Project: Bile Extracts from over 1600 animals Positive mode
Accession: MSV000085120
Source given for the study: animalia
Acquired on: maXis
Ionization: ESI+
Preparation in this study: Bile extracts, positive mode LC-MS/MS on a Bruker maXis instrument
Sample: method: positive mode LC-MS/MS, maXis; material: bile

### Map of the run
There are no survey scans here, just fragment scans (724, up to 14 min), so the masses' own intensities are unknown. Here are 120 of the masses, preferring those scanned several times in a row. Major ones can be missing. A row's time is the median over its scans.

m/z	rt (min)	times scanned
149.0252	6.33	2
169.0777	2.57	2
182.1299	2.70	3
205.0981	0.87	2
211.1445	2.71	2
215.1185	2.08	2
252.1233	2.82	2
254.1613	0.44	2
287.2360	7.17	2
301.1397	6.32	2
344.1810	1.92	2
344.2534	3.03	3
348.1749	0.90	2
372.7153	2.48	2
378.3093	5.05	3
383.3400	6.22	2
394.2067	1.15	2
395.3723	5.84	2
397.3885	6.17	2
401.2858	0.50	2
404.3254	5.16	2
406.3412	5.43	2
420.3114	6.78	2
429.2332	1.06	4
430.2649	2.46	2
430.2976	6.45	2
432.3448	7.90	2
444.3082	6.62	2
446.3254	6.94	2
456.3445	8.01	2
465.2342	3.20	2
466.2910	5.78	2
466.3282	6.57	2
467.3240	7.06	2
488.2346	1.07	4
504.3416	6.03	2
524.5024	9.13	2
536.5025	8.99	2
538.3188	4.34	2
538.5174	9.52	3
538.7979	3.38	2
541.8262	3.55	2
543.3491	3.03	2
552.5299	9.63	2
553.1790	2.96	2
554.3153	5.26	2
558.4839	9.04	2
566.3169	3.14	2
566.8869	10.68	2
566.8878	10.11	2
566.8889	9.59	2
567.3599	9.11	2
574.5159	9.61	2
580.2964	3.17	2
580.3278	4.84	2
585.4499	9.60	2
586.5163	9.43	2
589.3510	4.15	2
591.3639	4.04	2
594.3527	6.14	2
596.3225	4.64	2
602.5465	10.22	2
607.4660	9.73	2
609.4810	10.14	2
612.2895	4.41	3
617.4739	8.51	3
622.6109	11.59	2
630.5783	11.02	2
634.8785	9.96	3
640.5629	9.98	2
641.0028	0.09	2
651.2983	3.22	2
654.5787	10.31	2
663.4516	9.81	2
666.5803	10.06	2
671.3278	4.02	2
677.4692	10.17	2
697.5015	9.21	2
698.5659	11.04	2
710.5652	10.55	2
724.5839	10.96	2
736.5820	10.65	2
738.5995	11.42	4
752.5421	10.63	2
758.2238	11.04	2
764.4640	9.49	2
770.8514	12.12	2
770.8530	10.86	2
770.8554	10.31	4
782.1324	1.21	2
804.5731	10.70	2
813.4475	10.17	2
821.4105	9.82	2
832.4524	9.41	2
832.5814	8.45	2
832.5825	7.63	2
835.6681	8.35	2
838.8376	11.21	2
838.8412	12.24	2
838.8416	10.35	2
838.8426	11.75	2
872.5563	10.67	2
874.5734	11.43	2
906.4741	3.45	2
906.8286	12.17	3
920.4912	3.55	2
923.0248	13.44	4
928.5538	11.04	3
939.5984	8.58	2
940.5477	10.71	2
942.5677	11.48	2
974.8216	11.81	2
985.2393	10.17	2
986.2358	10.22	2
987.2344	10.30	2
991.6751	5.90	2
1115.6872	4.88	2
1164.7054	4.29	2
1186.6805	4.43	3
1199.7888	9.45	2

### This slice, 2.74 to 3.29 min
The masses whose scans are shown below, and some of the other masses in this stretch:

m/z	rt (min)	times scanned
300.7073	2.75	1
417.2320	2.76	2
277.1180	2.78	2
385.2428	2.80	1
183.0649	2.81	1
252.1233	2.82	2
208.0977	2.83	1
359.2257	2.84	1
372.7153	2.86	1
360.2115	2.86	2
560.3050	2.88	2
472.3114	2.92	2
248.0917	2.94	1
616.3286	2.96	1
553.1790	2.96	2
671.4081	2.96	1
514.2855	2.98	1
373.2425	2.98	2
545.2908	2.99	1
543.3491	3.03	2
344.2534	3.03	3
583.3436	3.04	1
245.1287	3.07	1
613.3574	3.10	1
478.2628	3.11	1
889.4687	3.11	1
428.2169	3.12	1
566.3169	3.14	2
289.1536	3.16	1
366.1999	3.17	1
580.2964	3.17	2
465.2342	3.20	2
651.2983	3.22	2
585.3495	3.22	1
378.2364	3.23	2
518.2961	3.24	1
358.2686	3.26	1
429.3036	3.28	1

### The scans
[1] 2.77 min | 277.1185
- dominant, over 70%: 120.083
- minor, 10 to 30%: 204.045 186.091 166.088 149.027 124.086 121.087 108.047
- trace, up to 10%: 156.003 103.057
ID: Ion formula probably C14H17N2O4+. Some main peaks are unassigned, so the spectrum may be mixed.

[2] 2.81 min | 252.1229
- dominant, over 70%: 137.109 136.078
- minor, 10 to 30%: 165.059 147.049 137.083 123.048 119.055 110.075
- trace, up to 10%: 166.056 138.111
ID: The ion is C13H18NO4+.

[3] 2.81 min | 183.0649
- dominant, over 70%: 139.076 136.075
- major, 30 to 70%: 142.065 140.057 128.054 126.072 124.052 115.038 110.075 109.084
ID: C9H11O4+; most likely C9H10O4 as [M+H]+. No structure assigned.

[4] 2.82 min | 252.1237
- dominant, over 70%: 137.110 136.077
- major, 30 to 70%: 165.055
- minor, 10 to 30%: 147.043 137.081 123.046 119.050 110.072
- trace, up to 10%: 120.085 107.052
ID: C13H18NO4+; most likely C13H17NO4 as [M+H]+. No structure assigned.
Ranked candidates for C13H17NO4 [M+H]+: Tyr-C4:0, CCCC(=O)NC(Cc1ccc(O)cc1)C(=O)O, p=0.24 | CC(C)C(=O)NC(Cc1ccc(O)cc1)C(=O)O, p=0.06 | CCOC(=O)C(Cc1ccc(O)cc1)NC(C)=O, p=0.03 | something else, p=0.67
Peak assignments: 165.055 C9H9O3+ (loss of C4H9NO) | 136.077 C8H10NO+ | 119.050 C8H7O+

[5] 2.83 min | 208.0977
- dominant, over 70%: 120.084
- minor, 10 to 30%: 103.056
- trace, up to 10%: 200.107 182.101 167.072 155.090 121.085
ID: Ion formula probably C11H14NO3+. A better scan would help confirm this. Some main peaks are unassigned, so the spectrum may be mixed.

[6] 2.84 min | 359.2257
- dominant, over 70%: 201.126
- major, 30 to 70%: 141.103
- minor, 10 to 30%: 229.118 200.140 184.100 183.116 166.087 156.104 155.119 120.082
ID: C16H31N4O5+; most likely C16H30N4O5 as [M+H]+. No structure assigned.
Peak assignments: 229.118 C10H17N2O4+ | 201.126 C9H17N2O3+ | 200.140 C9H18N3O2+ | 184.100 C12H12N2+• | 166.087 C9H12NO2+ | 155.119 C8H15N2O+ | 141.103 C7H13N2O+ | 120.082 C8H10N+

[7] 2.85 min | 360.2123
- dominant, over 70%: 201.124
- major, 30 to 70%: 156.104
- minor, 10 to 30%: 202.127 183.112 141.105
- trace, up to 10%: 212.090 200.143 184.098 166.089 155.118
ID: C16H30N3O6+; most likely C16H29N3O6 as [M+H]+. No structure assigned.
Peak assignments: 212.090 C5H14N3O6+ | 201.124 C9H17N2O3+ | 184.098 C9H14NO3+ | 155.118 C8H15N2O+

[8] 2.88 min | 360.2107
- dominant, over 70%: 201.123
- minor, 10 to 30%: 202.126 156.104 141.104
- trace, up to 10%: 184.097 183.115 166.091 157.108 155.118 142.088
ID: C16H30N3O6+; most likely C16H29N3O6 as [M+H]+. No structure assigned.
Ranked candidates for C16H29N3O6 [M+H]+: Asp-Ile-Ile, CCC(C)C(NC(=O)C(NC(=O)C(N)CC(=O)O)C(C)CC)C(=O)O, p=0.11 | Asp-Leu-Ile, CCC(C)C(NC(=O)C(CC(C)C)NC(=O)C(N)CC(=O)O)C(=O)O, p=0.08 | Asp-Leu-Leu, CC(C)CC(NC(=O)C(CC(C)C)NC(=O)C(N)CC(=O)O)C(=O)O, p=0.07 | Asp-Ile-Leu, CCC(C)C(NC(=O)C(N)CC(=O)O)C(=O)NC(CC(C)C)C(=O)O, p=0.07 | something else, p=0.67
Peak assignments: 201.123 C9H17N2O3+ | 184.097 C9H14NO3+ | 183.115 C9H15N2O2+ | 156.104 C8H14NO2+ | 142.088 C7H12NO2+ | 141.104 C7H13N2O+

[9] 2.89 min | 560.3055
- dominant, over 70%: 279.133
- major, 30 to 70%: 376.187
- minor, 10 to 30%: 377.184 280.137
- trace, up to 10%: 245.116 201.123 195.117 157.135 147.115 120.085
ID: Ion formula probably C27H46NO11+. This ion alone may not settle the call.
Peak assignments: 377.184 C17H29O9+ | 195.117 C15H15+

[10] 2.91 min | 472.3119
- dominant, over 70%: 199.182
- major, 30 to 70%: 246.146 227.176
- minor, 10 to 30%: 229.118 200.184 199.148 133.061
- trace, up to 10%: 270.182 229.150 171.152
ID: C22H42N5O6+; most likely C22H41N5O6 as [M+H]+. No structure assigned.
Peak assignments: 270.182 C13H24N3O3+ | 246.146 C10H20N3O4+ | 227.176 C12H23N2O2+ | 199.182 C11H23N2O+ | 199.148 C15H19+ | 133.061 C4H9N2O3+

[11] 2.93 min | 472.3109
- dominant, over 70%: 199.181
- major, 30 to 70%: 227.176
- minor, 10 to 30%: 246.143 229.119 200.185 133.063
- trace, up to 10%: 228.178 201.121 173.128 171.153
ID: The ion is C22H42N5O6+.
Peak assignments: 246.143 C19H18+• | 229.119 C10H17N2O4+ | 227.176 C12H23N2O2+ | 199.181 C11H23N2O+ | 133.063 C7H7N3+•

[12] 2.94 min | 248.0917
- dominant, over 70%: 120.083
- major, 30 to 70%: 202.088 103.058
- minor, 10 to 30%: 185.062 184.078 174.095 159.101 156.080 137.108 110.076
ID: Ion formula probably C13H14NO4+. Some main peaks are unassigned, so the spectrum may be mixed.

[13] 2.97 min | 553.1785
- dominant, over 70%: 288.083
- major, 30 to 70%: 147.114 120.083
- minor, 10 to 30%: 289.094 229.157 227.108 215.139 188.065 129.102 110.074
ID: [2M+Na]+ of C13H15NO5; best candidate, uncertain: N-succinyl-phenylalanine, O=C(O)CCC(=O)NC(Cc1ccccc1)C(=O)O. This ion alone may not settle the call.
Peak assignments: 289.094 C12H17O8+ | 227.108 C15H15O2+ | 129.102 C6H13N2O+

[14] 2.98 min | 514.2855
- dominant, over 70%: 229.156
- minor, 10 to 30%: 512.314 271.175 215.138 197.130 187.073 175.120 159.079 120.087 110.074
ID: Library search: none. No confident formula.

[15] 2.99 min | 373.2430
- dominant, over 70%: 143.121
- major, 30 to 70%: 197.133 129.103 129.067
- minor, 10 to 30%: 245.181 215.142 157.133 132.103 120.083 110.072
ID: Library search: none. No confident formula. By mass alone: 132.103 C6H14NO2+, 129.103 C6H13N2O+.

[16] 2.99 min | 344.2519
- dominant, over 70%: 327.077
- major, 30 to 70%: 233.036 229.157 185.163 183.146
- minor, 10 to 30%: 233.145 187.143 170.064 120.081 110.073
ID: Ion formula probably C17H34N3O4+. A better scan would help confirm this. Some main peaks are unassigned, so the spectrum may be mixed.

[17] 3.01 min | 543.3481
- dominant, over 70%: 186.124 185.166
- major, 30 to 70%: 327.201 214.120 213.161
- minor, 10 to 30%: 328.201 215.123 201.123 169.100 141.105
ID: C25H47N6O7+; most likely C25H46N6O7 as [M+H]+. No structure assigned.
Peak assignments: 327.201 C10H27N6O6+ | 214.120 C9H16N3O3+ | 213.161 C11H21N2O2+ | 186.124 C8H16N3O2+ | 185.166 C10H21N2O+

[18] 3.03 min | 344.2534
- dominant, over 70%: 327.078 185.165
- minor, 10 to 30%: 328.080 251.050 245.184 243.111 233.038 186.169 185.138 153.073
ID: Ion formula probably C17H34N3O4+. A better scan would help confirm this. Some main peaks are unassigned, so the spectrum may be mixed.

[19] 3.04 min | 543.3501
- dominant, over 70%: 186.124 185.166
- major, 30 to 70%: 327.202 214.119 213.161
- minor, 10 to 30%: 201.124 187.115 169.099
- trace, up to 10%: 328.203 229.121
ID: C25H47N6O7+; most likely C25H46N6O7 as [M+H]+. No structure assigned.
Peak assignments: 214.119 C9H16N3O3+ | 213.161 C11H21N2O2+ | 201.124 C9H17N2O3+ | 186.124 C8H16N3O2+ | 185.166 C10H21N2O+ | 169.099 C8H13N2O2+

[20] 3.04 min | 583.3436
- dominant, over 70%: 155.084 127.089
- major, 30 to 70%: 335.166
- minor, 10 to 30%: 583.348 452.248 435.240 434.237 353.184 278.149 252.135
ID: Ion formula probably C27H47N6O8+.

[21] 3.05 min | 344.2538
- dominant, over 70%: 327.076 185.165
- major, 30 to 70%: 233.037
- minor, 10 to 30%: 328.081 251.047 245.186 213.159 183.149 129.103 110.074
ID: Ion formula probably C17H34N3O4+. A better scan would help confirm this.
Ranked candidates for C17H33N3O4 [M+H]+: Leu-Val-Ile, CCC(C)C(NC(=O)C(NC(=O)C(N)CC(C)C)C(C)C)C(=O)O, p=0.11 | Ile-Val-Ile, CCC(C)C(N)C(=O)NC(C(=O)NC(C(=O)O)C(C)CC)C(C)C, p=0.08 | Ile-Val-Leu, CCC(C)C(N)C(=O)NC(C(=O)NC(CC(C)C)C(=O)O)C(C)C, p=0.06 | Leu-Val-Leu, CC(C)CC(N)C(=O)NC(C(=O)NC(CC(C)C)C(=O)O)C(C)C, p=0.05 | Val-Ile-Ile, CCC(C)C(NC(=O)C(NC(=O)C(N)C(C)C)C(C)CC)C(=O)O, p=0.04 | something else, p=0.66
Peak assignments: 245.186 C12H25N2O3+ (loss of C5H9NO) | 185.165 C10H21N2O+ | 183.149 C10H19N2O+ | 129.103 C6H13N2O+

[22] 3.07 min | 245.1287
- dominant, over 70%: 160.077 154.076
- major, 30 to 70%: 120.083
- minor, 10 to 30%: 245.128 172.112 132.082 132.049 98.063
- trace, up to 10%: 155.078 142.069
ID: The ion is C14H17N2O2+. A better scan would help confirm this.

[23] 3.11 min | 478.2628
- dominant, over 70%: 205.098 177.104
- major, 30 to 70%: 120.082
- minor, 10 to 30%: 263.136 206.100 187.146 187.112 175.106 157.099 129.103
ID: Ion formula probably C26H40NO5S+. A better scan would help confirm this. Some main peaks are unassigned, so the spectrum may be mixed.

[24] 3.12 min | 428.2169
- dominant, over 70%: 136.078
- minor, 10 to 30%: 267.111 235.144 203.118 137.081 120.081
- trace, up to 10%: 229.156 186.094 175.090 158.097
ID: C23H30N3O5+; most likely C23H29N3O5 as [M+H]+. No structure assigned. Some main peaks are unassigned, so the spectrum may be mixed.

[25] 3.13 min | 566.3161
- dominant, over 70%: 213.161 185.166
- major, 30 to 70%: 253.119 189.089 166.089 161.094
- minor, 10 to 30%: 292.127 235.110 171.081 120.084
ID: C27H44N5O8+; most likely C27H43N5O8 as [M+H]+. No structure assigned. Class: Carboxylic acids and derivatives.
Peak assignments: 292.127 C9H18N5O6+ | 253.119 C12H17N2O4+ | 235.110 C12H15N2O3+ | 213.161 C11H21N2O2+ | 189.089 C7H13N2O4+ | 185.166 C10H21N2O+ | 171.081 C12H11O+ | 161.094 C6H13N2O3+

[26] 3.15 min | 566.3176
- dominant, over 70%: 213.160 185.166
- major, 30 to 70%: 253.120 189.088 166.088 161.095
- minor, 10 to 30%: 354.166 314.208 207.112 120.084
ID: C27H44N5O8+; most likely C27H43N5O8 as [M+H]+. No structure assigned.
Peak assignments: 314.208 C15H28N3O4+ | 253.120 C12H17N2O4+ | 213.160 C11H21N2O2+ | 189.088 C7H13N2O4+ | 185.166 C10H21N2O+ | 166.088 C9H12NO2+ | 161.095 C9H11N3+•

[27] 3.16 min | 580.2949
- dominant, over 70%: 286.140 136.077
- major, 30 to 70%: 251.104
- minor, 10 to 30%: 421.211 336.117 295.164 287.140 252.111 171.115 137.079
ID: Ion formula probably C27H42N5O9+.
Peak assignments: 421.211 C20H29N4O6+ | 336.117 C10H18N5O8+ | 286.140 C12H20N3O5+ | 252.111 C10H14N5O3+ | 251.104 C12H15N2O4+ | 136.077 C8H10NO+

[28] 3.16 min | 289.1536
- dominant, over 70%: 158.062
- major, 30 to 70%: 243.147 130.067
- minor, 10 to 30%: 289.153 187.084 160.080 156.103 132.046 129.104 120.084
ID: Ion formula probably C16H21N2O3+. A better scan would help confirm this.

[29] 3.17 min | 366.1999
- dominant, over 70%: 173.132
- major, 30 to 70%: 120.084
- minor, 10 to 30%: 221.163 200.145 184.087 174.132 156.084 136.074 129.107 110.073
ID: Ion formula probably C18H28N3O5+.

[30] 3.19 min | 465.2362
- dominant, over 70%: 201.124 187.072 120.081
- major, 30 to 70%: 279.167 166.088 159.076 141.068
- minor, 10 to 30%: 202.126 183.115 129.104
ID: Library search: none. No confident formula. By mass alone: 129.104 C6H13N2O+, 120.081 C8H10N+. Commonly read as 120.081 (phenylalanine immonium), though other structures fit.

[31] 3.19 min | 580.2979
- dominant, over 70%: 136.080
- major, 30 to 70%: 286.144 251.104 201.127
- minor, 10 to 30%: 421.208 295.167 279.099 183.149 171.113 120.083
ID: Ion formula probably C27H42N5O9+. A better scan would help confirm this.
Peak assignments: 295.167 C15H23N2O4+ | 286.144 C17H20NO3+ | 279.099 C13H15N2O5+ | 251.104 C12H15N2O4+ | 201.127 C12H15N3+• | 171.113 C8H15N2O2+

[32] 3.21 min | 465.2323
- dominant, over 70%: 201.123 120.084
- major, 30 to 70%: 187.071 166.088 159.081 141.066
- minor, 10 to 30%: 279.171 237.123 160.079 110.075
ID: Ion formula probably C22H33N4O7+.
Peak assignments: 279.171 C15H23N2O3+ | 237.123 C12H17N2O3+ | 187.071 C7H11N2O4+ | 166.088 C9H12NO2+ | 159.081 C11H11O+ | 141.066 C6H9N2O2+

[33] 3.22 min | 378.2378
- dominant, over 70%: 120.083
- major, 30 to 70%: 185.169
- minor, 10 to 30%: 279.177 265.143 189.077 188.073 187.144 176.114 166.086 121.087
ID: The ion is C20H32N3O4+. Some main peaks are unassigned, so the spectrum may be mixed.

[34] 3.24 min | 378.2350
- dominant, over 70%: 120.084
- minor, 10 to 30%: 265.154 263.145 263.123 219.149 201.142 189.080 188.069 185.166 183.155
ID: Ion formula probably C20H32N3O4+. A better scan would help confirm this. Some main peaks are unassigned, so the spectrum may be mixed.

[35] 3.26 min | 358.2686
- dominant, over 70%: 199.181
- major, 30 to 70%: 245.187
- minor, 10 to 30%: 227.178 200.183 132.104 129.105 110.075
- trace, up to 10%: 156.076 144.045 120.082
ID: C18H36N3O4+; most likely C18H35N3O4 as [M+H]+. No structure assigned.
Ranked candidates for C18H35N3O4 [M+H]+: Leu-leu-leu, CC(C)CC(N)C(=O)NC(CC(C)C)C(=O)NC(CC(C)C)C(=O)O, p=0.23 | Ile-Ile-Ile, CCC(C)C(N)C(=O)NC(C(=O)NC(C(=O)O)C(C)CC)C(C)CC, p=0.13 | Leu-Ile-Ile, CCC(C)C(NC(=O)C(NC(=O)C(N)CC(C)C)C(C)CC)C(=O)O, p=0.05 | Leu-Leu-Ile, CCC(C)C(NC(=O)C(CC(C)C)NC(=O)C(N)CC(C)C)C(=O)O, p=0.05 | Ile-Ile-Leu, CCC(C)C(N)C(=O)NC(C(=O)NC(CC(C)C)C(=O)O)C(C)CC, p=0.04 | something else, p=0.50
Peak assignments: 245.187 C12H25N2O3+ | 199.181 C11H23N2O+ | 144.045 C9H6NO+ | 120.082 C8H10N+

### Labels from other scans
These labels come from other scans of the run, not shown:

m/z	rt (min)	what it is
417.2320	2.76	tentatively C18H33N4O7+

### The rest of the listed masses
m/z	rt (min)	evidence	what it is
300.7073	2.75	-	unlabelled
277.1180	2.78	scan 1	tentatively C14H17N2O4+ (the spectrum may be mixed)
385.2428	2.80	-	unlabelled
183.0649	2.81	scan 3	probably C9H10O4 [M+H]+
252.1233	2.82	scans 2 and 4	probably C13H17NO4 [M+H]+
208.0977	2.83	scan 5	tentatively C11H14NO3+ (the spectrum may be mixed)
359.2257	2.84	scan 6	probably C16H30N4O5 [M+H]+
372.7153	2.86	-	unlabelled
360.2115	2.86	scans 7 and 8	probably C16H29N3O6 [M+H]+
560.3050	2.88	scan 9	tentatively C27H46NO11+
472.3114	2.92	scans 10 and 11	probably C22H41N5O6 [M+H]+
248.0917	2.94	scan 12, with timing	probably [M+H-H2O]+ of the molecule that gives 553.1790 (tentatively N-succinyl-phenylalanine)
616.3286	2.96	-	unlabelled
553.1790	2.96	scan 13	tentatively N-succinyl-phenylalanine, C13H15NO5 [2M+Na]+
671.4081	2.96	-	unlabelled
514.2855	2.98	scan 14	unlabelled
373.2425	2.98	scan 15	unlabelled
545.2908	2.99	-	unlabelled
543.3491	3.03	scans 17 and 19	probably C25H46N6O7 [M+H]+
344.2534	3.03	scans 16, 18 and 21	tentatively C17H34N3O4+ (the spectrum may be mixed)
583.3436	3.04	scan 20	tentatively C27H47N6O8+
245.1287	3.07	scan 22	probably C14H17N2O2+
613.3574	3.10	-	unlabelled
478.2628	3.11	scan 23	tentatively C26H40NO5S+ (the spectrum may be mixed)
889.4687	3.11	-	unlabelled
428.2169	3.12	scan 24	probably C23H29N3O5 [M+H]+ (the spectrum may be mixed)
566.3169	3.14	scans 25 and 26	probably C27H43N5O8 [M+H]+
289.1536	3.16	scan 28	tentatively C16H21N2O3+
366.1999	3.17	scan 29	tentatively C18H28N3O5+
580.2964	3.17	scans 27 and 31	tentatively C27H42N5O9+
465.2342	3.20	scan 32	tentatively C22H33N4O7+
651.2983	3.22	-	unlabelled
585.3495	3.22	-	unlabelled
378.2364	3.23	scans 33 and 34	probably C20H32N3O4+ (the spectrum may be mixed)
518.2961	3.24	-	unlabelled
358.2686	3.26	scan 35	probably C18H35N3O4 [M+H]+
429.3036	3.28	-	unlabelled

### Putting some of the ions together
- At 2.96 min, 2 masses probably come from one molecule, tentatively N-succinyl-phenylalanine (C13H15NO5): 553.1790 [2M+Na]+ and 248.0917 [M+H-H2O]+.